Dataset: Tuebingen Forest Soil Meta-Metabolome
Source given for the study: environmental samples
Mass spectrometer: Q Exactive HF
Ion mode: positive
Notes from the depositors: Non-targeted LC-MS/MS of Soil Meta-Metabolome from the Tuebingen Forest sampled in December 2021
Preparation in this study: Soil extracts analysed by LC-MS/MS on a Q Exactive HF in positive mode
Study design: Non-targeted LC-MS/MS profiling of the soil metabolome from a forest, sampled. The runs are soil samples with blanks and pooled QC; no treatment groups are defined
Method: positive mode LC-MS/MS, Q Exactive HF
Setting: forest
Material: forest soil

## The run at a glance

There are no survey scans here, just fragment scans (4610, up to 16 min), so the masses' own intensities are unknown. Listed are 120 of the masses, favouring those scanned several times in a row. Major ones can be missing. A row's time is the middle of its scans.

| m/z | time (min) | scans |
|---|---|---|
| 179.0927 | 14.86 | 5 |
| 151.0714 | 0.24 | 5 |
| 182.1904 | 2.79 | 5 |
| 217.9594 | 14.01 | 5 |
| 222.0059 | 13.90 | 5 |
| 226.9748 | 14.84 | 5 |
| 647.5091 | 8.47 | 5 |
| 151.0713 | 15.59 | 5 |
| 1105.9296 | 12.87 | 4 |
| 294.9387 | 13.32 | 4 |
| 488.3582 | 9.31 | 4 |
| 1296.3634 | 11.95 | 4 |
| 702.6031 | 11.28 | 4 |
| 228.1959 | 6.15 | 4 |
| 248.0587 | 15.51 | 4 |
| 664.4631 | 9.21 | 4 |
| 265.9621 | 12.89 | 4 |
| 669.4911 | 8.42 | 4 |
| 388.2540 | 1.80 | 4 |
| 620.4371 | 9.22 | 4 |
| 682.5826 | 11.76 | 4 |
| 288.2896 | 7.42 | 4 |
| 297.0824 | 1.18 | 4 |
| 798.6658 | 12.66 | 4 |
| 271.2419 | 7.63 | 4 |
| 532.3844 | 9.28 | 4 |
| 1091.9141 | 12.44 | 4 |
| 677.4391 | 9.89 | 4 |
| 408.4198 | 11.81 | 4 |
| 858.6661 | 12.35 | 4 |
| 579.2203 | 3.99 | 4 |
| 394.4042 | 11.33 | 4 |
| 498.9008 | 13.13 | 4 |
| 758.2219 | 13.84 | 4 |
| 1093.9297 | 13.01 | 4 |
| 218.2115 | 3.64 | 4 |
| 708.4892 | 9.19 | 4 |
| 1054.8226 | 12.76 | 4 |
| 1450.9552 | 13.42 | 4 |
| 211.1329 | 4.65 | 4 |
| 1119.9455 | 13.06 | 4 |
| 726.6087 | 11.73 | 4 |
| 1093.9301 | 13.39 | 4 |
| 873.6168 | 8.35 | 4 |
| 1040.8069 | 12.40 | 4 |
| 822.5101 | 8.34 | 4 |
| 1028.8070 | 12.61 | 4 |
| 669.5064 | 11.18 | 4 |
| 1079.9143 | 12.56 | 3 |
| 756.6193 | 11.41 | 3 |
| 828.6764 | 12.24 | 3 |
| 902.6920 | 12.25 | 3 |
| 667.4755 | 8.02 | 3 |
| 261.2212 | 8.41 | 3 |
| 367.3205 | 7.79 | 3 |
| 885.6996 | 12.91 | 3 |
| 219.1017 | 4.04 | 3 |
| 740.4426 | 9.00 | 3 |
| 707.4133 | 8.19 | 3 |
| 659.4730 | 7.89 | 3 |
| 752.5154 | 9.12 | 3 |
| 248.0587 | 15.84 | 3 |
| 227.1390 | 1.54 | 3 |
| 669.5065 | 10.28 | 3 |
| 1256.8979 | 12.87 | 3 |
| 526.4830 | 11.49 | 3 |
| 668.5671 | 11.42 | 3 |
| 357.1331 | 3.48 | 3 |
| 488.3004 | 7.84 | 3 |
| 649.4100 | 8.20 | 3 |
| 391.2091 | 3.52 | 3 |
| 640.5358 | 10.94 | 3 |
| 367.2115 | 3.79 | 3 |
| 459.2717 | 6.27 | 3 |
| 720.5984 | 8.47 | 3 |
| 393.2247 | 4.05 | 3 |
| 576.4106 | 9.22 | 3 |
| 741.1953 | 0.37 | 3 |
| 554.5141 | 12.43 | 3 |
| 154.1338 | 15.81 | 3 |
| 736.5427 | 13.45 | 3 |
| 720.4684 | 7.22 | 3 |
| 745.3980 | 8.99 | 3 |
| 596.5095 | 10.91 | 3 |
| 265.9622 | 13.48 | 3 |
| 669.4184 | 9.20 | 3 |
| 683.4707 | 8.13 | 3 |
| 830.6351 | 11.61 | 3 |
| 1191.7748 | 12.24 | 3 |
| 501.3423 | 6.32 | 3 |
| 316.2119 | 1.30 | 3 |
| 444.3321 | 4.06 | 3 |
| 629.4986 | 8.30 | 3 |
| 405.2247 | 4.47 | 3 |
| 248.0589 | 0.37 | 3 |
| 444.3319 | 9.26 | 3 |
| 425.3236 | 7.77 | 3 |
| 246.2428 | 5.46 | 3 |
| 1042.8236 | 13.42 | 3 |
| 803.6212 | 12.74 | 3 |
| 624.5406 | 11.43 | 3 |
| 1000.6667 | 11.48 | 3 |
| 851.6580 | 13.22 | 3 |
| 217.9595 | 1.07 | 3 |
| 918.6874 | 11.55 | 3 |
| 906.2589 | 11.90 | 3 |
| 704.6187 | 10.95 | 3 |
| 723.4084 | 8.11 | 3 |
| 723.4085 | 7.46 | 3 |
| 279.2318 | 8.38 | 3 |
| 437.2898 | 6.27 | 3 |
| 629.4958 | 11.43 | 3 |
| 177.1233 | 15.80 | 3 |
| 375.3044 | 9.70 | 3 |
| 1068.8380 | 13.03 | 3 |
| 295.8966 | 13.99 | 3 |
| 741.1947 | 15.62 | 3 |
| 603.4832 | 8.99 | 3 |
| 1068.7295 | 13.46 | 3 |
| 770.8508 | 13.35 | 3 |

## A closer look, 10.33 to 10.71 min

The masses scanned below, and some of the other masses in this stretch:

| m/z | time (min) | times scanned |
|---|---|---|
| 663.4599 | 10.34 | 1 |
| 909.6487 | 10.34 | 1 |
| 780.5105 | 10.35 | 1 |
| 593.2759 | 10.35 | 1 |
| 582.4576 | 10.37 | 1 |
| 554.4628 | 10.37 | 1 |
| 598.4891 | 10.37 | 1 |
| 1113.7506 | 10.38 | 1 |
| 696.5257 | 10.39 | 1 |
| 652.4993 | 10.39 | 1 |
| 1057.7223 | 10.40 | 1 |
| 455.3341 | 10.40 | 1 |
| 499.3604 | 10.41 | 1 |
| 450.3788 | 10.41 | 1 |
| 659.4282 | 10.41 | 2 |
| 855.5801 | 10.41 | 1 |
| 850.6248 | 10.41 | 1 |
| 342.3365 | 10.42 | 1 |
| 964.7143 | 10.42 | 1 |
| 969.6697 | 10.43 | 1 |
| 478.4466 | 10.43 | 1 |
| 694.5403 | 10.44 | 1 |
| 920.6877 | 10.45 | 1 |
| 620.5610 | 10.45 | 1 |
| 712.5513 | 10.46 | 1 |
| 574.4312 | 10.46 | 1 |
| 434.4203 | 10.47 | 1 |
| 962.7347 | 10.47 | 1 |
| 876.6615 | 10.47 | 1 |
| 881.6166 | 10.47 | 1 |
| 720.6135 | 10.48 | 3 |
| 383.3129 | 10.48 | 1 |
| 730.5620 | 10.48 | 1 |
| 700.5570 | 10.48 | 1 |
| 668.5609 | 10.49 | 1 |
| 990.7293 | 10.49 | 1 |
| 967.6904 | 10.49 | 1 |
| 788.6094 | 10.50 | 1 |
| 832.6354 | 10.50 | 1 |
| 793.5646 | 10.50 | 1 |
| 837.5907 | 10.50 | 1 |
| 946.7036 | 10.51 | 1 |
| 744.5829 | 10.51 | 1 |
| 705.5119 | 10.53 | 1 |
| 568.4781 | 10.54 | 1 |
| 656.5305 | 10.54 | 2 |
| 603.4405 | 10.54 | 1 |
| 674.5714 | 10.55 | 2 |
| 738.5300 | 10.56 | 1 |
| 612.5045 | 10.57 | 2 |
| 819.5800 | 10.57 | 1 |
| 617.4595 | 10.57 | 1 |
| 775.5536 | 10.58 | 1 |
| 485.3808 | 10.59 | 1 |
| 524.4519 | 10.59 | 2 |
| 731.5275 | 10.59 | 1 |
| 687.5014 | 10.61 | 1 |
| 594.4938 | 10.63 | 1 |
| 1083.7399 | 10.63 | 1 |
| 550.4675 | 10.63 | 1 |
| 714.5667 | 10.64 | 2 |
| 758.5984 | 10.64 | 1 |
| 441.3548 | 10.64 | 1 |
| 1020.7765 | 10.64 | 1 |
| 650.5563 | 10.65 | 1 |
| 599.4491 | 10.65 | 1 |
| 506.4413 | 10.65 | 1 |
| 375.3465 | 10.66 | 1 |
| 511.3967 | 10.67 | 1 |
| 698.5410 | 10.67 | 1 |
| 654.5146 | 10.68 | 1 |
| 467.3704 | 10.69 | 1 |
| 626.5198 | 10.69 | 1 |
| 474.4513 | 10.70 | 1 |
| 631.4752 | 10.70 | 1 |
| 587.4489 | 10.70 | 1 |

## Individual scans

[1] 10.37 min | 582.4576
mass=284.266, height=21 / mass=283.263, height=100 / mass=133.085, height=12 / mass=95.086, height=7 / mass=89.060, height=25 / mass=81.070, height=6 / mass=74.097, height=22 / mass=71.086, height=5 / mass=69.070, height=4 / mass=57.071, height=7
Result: Ion formula C30H64NO9+; adduct and structure open. Estimated probability 0.98.
Assigned peaks: 57.071 C4H9+ | 69.070 C5H9+ | 71.086 C5H11+ | 81.070 C6H9+ | 89.060 C4H9O2+ | 95.086 C7H11+ | 283.263 C18H35O2+

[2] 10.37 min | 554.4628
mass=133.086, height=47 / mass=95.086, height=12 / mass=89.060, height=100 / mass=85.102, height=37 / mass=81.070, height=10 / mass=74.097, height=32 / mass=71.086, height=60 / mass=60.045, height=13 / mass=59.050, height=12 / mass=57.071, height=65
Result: Ion formula C29H64NO8+; adduct and structure open. Estimated probability 1.00. Likely class: Organooxygen compounds.
Assigned peaks: 57.071 C4H9+ | 59.050 C3H7O+ | 71.086 C5H11+ | 81.070 C6H9+ | 85.102 C6H13+ | 95.086 C7H11+

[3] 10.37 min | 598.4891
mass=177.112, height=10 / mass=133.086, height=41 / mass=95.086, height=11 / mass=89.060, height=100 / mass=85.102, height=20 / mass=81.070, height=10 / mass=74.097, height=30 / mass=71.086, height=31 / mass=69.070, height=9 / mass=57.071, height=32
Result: Ion formula C31H68NO9+; adduct and structure open. Estimated probability 1.00. Likely class: Organooxygen compounds.
Assigned peaks: 57.071 C4H9+ | 69.070 C5H9+ | 71.086 C5H11+ | 81.070 C6H9+ | 85.102 C6H13+ | 95.086 C7H11+

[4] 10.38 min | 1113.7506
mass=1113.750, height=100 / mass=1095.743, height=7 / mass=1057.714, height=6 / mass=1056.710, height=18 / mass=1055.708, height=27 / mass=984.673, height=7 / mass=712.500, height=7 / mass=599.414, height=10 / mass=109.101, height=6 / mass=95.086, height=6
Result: Best ion formula, uncertain: C57H102N8NaO12+. Estimated probability 0.58.
Assigned peaks: 95.086 C7H11+ | 109.101 C8H13+ | 1055.708 C54H96N8NaO11+ loss of C3H6O | 1095.743 C57H100N8NaO11+ loss of H2O | 1113.750 C57H102N8NaO12+ (precursor)

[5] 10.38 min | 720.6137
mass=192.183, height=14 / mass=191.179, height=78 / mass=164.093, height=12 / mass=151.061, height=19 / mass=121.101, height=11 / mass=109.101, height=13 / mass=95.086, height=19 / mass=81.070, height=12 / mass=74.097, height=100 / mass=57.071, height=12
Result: Low-mass fragments fit 164.093 C7H10N5+, 151.061 C6H7N4O+, 109.101 C8H13+, 95.086 C7H11+, 81.070 C6H9+.

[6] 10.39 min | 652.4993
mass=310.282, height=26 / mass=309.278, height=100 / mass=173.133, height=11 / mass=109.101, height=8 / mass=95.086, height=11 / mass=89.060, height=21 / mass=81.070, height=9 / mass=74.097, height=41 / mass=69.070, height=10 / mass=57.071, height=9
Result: Ion formula C34H70NO10+; adduct and structure open. Estimated probability 1.00. Likely class: Fatty Acyls.
Assigned peaks: 57.071 C4H9+ | 69.070 C5H9+ | 81.070 C6H9+ | 95.086 C7H11+ | 109.101 C8H13+ | 173.133 C13H17+ | 309.278 C20H37O2+

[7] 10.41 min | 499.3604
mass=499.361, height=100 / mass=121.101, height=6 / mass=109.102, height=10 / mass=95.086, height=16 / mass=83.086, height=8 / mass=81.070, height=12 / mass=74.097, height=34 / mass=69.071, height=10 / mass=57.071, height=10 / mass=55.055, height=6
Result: Low-mass fragments fit 109.102 C8H13+, 95.086 C7H11+, 81.070 C6H9+.

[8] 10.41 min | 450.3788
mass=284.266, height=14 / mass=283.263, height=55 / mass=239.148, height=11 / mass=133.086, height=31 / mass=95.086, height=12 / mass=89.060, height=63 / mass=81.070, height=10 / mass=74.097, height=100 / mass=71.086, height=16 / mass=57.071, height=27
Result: Best ion formula, uncertain: C24H52NO6+. Estimated probability 0.51.
Assigned peaks: 57.071 C4H9+ | 71.086 C5H11+ | 74.097 C4H12N+ | 81.070 C6H9+ | 95.086 C7H11+

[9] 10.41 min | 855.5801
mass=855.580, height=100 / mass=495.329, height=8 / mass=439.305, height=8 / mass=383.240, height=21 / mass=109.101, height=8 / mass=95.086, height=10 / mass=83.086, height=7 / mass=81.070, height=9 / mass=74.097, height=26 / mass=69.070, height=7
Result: Low-mass fragments fit 109.101 C8H13+, 95.086 C7H11+, 83.086 C6H11+.

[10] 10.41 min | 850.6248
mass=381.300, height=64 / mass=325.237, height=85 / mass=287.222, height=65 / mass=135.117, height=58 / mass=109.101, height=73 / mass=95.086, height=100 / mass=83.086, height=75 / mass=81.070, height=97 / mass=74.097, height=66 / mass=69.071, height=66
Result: Low-mass fragments fit 109.101 C8H13+, 95.086 C7H11+, 83.086 C6H11+, 81.070 C6H9+.

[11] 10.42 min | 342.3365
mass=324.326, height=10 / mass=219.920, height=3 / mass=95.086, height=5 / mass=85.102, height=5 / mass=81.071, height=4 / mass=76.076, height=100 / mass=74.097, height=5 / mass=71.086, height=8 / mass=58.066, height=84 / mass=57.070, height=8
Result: Likely formula C21H43NO2 ([M+H]+, ion C21H44NO2+). Estimated probability 0.97.
Ranked candidates for C21H43NO2 [M+H]+: N-(2-hydroxypropyl)octadecanamide, CCCCCCCCCCCCCCCCCC(=O)NCC(C)O, p=0.48 | none of these, p=0.52
Assigned peaks: 57.070 C4H9+ | 58.066 C3H8N+ | 71.086 C5H11+ | 74.097 C4H12N+ | 76.076 C3H10NO+ | 85.102 C6H13+ | 95.086 C7H11+ | 324.326 C21H42NO+ loss of H2O

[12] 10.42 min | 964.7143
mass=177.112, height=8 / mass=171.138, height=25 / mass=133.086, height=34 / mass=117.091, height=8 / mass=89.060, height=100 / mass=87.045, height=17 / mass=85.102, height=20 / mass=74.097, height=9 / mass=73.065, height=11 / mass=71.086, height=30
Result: Likely formula C48H98O17 ([M+NH4]+, ion C48H102NO17+). Estimated probability 0.93.
Assigned peaks: 71.086 C5H11+ | 73.065 C4H9O+ | 85.102 C6H13+ | 87.045 C4H7O2+ | 89.060 C4H9O2+ | 117.091 C6H13O2+ | 171.138 C10H19O2+ | 177.112 C8H17O4+

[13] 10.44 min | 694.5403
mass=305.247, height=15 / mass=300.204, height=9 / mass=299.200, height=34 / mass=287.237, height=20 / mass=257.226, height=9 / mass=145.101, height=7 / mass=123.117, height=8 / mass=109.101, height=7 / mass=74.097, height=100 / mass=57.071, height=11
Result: Low-mass fragments fit 109.101 C8H13+.

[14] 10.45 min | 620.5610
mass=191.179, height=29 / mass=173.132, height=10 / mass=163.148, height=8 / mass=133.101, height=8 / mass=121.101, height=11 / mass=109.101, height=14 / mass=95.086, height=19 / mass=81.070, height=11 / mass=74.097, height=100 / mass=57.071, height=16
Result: Best ion formula, uncertain: C39H74NO4+. Estimated probability 0.79.
Assigned peaks: 57.071 C4H9+ | 81.070 C6H9+ | 95.086 C7H11+ | 109.101 C8H13+ | 163.148 C12H19+ | 173.132 C13H17+ | 191.179 C14H23+

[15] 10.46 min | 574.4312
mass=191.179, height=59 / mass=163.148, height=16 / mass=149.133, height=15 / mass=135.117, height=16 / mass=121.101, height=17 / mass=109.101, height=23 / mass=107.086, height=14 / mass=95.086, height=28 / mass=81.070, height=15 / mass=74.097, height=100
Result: Best ion formula, uncertain: C31H60NO8+. This spectrum alone may not be enough to confirm it. Estimated probability 0.58.
Assigned peaks: 81.070 C6H9+ | 95.086 C7H11+ | 107.086 C8H11+ | 109.101 C8H13+ | 149.133 C11H17+ | 163.148 C12H19+ | 191.179 C14H23+

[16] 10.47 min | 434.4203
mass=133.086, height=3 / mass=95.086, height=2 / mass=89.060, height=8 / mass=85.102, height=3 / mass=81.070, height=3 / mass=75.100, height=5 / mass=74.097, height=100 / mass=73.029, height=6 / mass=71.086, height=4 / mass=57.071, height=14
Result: Low-mass fragments fit 89.060 C4H9O2+, 74.097 C4H12N+.

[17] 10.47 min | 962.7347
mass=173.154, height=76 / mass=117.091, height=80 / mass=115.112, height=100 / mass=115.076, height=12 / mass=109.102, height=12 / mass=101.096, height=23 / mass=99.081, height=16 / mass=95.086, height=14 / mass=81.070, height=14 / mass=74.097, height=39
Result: Low-mass fragments fit 173.154 C10H21O2+, 117.091 C6H13O2+, 115.112 C7H15O+, 115.076 C6H11O2+, 109.102 C8H13+, 101.096 C6H13O+, 99.081 C6H11O+, 95.086 C7H11+, 81.070 C6H9+, 74.097 C4H12N+.

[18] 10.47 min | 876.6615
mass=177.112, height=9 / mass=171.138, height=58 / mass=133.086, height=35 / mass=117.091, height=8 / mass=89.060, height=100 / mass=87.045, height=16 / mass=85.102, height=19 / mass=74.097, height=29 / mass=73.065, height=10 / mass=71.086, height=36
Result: Ion formula C44H94NO15+; adduct and structure open. Estimated probability 0.92. Likely class: Organooxygen compounds.
Assigned peaks: 71.086 C5H11+ | 73.065 C4H9O+ | 85.102 C6H13+ | 87.045 C4H7O2+ | 89.060 C4H9O2+ | 117.091 C6H13O2+ | 171.138 C10H19O2+ | 177.112 C8H17O4+

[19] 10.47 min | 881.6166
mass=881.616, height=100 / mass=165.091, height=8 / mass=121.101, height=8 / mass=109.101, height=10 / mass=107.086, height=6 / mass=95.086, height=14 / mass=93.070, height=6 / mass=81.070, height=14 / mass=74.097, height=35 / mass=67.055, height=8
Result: Ion formula C44H90NaO15+; adduct and structure open. This ion alone may not settle the call. Estimated probability 0.90.
Assigned peaks: 67.055 C5H7+ | 81.070 C6H9+ | 93.070 C7H9+ | 95.086 C7H11+ | 107.086 C8H11+ | 109.101 C8H13+ | 165.091 C10H13O2+ | 881.616 C44H90NaO15+ (precursor)

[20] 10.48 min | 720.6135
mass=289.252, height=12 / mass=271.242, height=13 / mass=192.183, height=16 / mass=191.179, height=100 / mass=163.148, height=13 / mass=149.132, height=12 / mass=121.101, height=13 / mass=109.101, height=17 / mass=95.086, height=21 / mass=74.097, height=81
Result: Formula candidates: C44H82NO6+, score 0.85. Assuming C44H82NO6+: fragments: 271.242 C20H31+, 191.179 C14H23+, 163.148 C12H19+, 149.132 C11H17+, 109.101 C8H13+, 95.086 C7H11+.

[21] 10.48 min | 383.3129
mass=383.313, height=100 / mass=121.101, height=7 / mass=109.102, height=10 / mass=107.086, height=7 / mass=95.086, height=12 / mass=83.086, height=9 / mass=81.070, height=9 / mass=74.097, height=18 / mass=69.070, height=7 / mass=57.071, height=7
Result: Likely formula C21H44O4 ([M+Na]+, ion C21H44NaO4+). Estimated probability 0.91. Likely class: Organooxygen compounds. This ion alone may not settle the call.
Assigned peaks: 57.071 C4H9+ | 69.070 C5H9+ | 81.070 C6H9+ | 83.086 C6H11+ | 95.086 C7H11+ | 107.086 C8H11+ | 109.102 C8H13+ | 383.313 C21H44NaO4+ (precursor)

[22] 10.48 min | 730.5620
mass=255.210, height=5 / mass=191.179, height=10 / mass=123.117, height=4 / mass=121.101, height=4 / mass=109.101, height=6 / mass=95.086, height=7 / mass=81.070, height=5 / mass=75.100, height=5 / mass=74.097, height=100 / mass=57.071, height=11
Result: Formula candidates: C44H76NO7+, score 0.74. If right, neutral C44H75NO7, [M+H]+. Assuming C44H76NO7+: fragment formulas: 191.179 C14H23+, 109.101 C8H13+, 95.086 C7H11+, 81.070 C6H9+, 74.097 C4H12N+, 57.071 C4H9+.

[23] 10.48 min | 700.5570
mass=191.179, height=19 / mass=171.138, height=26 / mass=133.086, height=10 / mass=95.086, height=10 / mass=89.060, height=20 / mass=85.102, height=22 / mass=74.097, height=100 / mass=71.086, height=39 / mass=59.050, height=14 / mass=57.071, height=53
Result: Best ion formula, uncertain: C36H78NO11+. Estimated probability 0.75.
Assigned peaks: 57.071 C4H9+ | 59.050 C3H7O+ | 71.086 C5H11+ | 85.102 C6H13+ | 89.060 C4H9O2+ | 95.086 C7H11+ | 171.138 C10H19O2+ | 191.179 C14H23+

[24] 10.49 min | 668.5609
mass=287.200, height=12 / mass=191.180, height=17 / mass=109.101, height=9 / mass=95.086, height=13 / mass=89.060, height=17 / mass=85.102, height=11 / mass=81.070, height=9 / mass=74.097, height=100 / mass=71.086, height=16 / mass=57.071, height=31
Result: Best ion formula, uncertain: C43H74NO4+. Estimated probability 0.58.
Assigned peaks: 57.071 C4H9+ | 71.086 C5H11+ | 81.070 C6H9+ | 85.102 C6H13+ | 95.086 C7H11+ | 109.101 C8H13+ | 191.180 C14H23+

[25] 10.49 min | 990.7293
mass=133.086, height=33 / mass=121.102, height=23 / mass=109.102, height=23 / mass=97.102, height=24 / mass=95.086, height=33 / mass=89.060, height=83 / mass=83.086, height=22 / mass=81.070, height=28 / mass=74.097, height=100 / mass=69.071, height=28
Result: Low-mass fragments fit 109.102 C8H13+, 97.102 C7H13+, 95.086 C7H11+, 89.060 C4H9O2+, 83.086 C6H11+, 81.070 C6H9+. Often a marker: 89.060 (polyethylene glycol unit); isomers are possible.

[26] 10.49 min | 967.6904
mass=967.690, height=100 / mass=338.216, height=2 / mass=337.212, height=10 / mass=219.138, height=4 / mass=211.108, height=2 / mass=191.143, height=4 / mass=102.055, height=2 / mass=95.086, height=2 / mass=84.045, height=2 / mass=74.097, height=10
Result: Low-mass fragments fit 102.055 C4H8NO2+, 95.086 C7H11+, 84.045 C4H6NO+. Often a marker: 84.045 (glutamate or glutamine fragment); isomers are possible.

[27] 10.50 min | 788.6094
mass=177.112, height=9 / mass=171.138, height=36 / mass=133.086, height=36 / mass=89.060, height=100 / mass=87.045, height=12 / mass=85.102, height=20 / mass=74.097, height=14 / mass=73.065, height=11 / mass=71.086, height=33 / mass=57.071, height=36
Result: Likely formula C40H82O13 ([M+NH4]+, ion C40H86NO13+). Estimated probability 0.95. Likely class: Organooxygen compounds.
Ranked candidates for C40H82O13 [M+NH4]+: CCCCCCCCCCCCCCCCOCCOCCOCCOCCOCCOCCOCCOCCOCCOCCOCCOCCO, p=0.48 | CCCCCCCCCCCCC(CC)COCCOCCOCCOCCOCCOCCOCCOCCOCCOCCOCCOCCO, p=0.03 | none of these, p=0.49
Assigned peaks: 57.071 C4H9+ | 71.086 C5H11+ | 73.065 C4H9O+ | 85.102 C6H13+ | 87.045 C4H7O2+ | 89.060 C4H9O2+ | 171.138 C10H19O2+ | 177.112 C8H17O4+

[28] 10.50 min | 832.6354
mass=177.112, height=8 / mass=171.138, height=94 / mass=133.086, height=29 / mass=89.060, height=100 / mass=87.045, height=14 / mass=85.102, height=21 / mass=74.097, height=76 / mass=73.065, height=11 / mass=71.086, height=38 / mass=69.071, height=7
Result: Best ion formula, uncertain: C42H90NO14+. Estimated probability 0.86.
Assigned peaks: 69.071 C5H9+ | 71.086 C5H11+ | 73.065 C4H9O+ | 85.102 C6H13+ | 87.045 C4H7O2+ | 89.060 C4H9O2+ | 171.138 C10H19O2+ | 177.112 C8H17O4+

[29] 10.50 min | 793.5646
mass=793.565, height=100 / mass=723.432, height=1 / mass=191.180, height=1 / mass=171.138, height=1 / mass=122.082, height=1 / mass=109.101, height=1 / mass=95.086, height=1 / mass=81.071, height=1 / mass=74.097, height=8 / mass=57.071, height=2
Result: Comes out with scan 27, and the two masses fit one molecule, C40H82O13, as [M+NH4]+ there and [M+Na]+ here. That would make the ion C40H82NaO13+.

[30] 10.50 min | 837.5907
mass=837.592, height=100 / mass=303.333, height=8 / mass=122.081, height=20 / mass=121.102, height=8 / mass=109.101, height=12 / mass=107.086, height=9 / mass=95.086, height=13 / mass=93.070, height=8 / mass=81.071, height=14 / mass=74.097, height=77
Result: Ion formula C42H86NaO14+; adduct and structure open. This ion alone may not settle the call.

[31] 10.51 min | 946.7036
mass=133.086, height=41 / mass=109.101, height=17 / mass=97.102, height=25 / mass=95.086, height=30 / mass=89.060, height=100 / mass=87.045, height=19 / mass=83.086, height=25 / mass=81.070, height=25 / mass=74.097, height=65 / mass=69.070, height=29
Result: Best ion formula, uncertain: C48H100NO16+. Estimated probability 0.78.
Assigned peaks: 69.070 C5H9+ | 81.070 C6H9+ | 83.086 C6H11+ | 87.045 C4H7O2+ | 89.060 C4H9O2+ | 95.086 C7H11+ | 97.102 C7H13+ | 109.101 C8H13+

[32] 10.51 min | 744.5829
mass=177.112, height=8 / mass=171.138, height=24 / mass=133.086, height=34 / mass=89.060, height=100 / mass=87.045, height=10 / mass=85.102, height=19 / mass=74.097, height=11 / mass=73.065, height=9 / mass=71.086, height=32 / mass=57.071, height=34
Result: Likely formula C38H78O12 ([M+NH4]+, ion C38H82NO12+). Estimated probability 0.96. Likely class: Organooxygen compounds.
Ranked candidates for C38H78O12 [M+NH4]+: CCCCCCCCCCCCCCCCOCCOCCOCCOCCOCCOCCOCCOCCOCCOCCOCCO, p=0.44 | none of these, p=0.56
Assigned peaks: 57.071 C4H9+ | 71.086 C5H11+ | 73.065 C4H9O+ | 85.102 C6H13+ | 87.045 C4H7O2+ | 89.060 C4H9O2+ | 171.138 C10H19O2+ | 177.112 C8H17O4+

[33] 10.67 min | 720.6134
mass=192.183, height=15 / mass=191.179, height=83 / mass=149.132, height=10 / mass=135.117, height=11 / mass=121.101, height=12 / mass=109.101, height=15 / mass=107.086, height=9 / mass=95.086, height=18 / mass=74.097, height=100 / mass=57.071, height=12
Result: Best ion formula, uncertain: C44H82NO6+. This ion alone may not settle the call. Estimated probability 0.75.
Assigned peaks: 57.071 C4H9+ | 74.097 C4H12N+ | 95.086 C7H11+ | 107.086 C8H11+ | 109.101 C8H13+ | 149.132 C11H17+ | 191.179 C14H23+

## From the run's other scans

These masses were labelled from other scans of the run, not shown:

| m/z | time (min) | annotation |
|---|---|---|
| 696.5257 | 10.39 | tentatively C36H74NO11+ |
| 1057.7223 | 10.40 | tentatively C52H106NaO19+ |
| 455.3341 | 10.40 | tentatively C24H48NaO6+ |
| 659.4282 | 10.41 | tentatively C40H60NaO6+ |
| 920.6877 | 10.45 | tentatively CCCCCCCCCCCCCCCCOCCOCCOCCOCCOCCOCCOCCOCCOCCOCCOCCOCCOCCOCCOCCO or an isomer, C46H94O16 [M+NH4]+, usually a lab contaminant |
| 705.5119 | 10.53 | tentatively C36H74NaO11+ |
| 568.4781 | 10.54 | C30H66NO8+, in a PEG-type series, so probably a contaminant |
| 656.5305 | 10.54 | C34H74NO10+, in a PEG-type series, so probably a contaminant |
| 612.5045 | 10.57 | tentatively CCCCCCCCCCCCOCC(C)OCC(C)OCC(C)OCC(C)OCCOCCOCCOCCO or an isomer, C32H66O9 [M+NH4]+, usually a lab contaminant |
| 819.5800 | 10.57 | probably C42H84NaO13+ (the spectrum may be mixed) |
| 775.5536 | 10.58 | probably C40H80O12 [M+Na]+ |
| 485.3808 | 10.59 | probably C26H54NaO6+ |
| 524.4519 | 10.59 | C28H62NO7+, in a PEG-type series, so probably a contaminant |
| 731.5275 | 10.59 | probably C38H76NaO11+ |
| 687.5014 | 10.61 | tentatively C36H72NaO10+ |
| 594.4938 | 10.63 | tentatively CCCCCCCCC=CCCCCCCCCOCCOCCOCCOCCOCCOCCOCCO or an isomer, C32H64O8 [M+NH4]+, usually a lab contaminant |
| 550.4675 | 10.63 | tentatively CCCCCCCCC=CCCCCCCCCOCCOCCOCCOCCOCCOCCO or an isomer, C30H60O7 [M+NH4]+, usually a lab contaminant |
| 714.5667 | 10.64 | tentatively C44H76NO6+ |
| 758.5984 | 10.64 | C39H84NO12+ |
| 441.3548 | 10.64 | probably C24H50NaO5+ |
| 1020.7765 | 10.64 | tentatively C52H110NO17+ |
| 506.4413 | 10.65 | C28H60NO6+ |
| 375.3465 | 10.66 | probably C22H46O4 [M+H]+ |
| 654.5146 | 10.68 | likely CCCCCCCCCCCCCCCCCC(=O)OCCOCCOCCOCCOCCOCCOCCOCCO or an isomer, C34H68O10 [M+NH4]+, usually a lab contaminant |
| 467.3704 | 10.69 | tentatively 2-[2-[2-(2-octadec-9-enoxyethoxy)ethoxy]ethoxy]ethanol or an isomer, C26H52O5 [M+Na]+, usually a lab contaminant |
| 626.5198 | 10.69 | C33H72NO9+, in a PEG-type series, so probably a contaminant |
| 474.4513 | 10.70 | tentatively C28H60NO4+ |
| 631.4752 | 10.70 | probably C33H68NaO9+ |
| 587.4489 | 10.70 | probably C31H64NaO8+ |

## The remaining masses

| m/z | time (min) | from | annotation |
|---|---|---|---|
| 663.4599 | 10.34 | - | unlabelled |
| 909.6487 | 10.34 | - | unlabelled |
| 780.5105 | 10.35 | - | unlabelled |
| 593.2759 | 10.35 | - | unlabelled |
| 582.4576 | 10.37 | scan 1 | C30H64NO9+ |
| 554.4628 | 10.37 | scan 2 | C29H64NO8+ |
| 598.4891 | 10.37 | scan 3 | C31H68NO9+ |
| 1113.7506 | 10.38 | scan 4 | tentatively C57H102N8NaO12+ |
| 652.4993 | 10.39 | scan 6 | C34H70NO10+ |
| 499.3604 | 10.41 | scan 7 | unlabelled |
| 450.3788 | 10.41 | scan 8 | tentatively C24H52NO6+ |
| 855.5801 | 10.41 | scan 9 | unlabelled |
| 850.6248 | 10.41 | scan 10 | unlabelled |
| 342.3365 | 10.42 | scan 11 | probably C21H43NO2 [M+H]+ |
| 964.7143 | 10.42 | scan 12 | probably C48H98O17 [M+NH4]+, in a PEG-type series, so probably a contaminant |
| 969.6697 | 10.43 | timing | probably [M+Na]+ of the molecule that gives 964.7143 (C48H98O17), in a PEG-type series, so probably a contaminant |
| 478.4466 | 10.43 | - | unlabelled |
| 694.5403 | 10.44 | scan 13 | unlabelled |
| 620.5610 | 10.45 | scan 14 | tentatively C39H74NO4+ |
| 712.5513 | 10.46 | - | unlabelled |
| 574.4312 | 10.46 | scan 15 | tentatively C31H60NO8+ |
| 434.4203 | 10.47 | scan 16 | unlabelled |
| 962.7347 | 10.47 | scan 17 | unlabelled |
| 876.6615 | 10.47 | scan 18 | C44H94NO15+, in a PEG-type series, so probably a contaminant |
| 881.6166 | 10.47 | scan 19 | probably C44H90NaO15+ |
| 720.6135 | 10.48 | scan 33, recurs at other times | tentatively C44H82NO6+ (perhaps background, or a peak's tail) |
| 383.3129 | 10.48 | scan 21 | probably C21H44O4 [M+Na]+ |
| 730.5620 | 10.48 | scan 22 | unlabelled |
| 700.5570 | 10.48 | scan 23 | tentatively C36H78NO11+, in a PEG-type series, so probably a contaminant |
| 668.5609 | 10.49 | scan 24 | tentatively C43H74NO4+ |
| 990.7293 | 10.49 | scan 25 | unlabelled |
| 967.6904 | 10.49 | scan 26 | unlabelled |
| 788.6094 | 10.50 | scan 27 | probably C40H82O13 [M+NH4]+, in a PEG-type series, so probably a contaminant |
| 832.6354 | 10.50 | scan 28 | tentatively C42H90NO14+, in a PEG-type series, so probably a contaminant |
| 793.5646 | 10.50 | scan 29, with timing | probably [M+Na]+ of the molecule that gives 788.6094 (C40H82O13), in a PEG-type series, so probably a contaminant |
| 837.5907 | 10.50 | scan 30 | probably C42H86NaO14+ |
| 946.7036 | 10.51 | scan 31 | tentatively C48H100NO16+ |
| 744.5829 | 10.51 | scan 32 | probably C38H78O12 [M+NH4]+, in a PEG-type series, so probably a contaminant |
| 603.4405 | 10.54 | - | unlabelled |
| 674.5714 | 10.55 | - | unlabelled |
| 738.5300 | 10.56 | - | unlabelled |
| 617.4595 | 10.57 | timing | probably [M+Na]+ of the molecule that gives 612.5045 (C32H66O9), usually a lab contaminant |
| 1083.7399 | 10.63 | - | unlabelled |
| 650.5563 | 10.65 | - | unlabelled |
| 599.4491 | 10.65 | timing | probably [M+Na]+ of the molecule that gives 594.4938 (tentatively CCCCCCCCC=CCCCCCCCCOCCOCCOCCOCCOCCOCCOCCO or an isomer), usually a lab contaminant |
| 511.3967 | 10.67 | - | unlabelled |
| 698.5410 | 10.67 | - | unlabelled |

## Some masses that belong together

- At 10.42 min, 2 masses probably come from one molecule, C48H98O17, in a PEG-type series, so probably a contaminant: 964.7143 [M+NH4]+ and 969.6697 [M+Na]+.
- At 10.50 min, 2 masses probably come from one molecule, C40H82O13, in a PEG-type series, so probably a contaminant: 788.6094 [M+NH4]+ and 793.5646 [M+Na]+.
- At 10.57 min, 2 masses probably come from one molecule, tentatively CCCCCCCCCCCCOCC(C)OCC(C)OCC(C)OCC(C)OCCOCCOCCOCCO or an isomer (C32H66O9), usually a lab contaminant: 612.5045 [M+NH4]+ and 617.4595 [M+Na]+.
- At 10.63 min, 2 masses probably come from one molecule, tentatively CCCCCCCCC=CCCCCCCCCOCCOCCOCCOCCOCCOCCOCCO or an isomer (C32H64O8), usually a lab contaminant: 594.4938 [M+NH4]+ and 599.4491 [M+Na]+.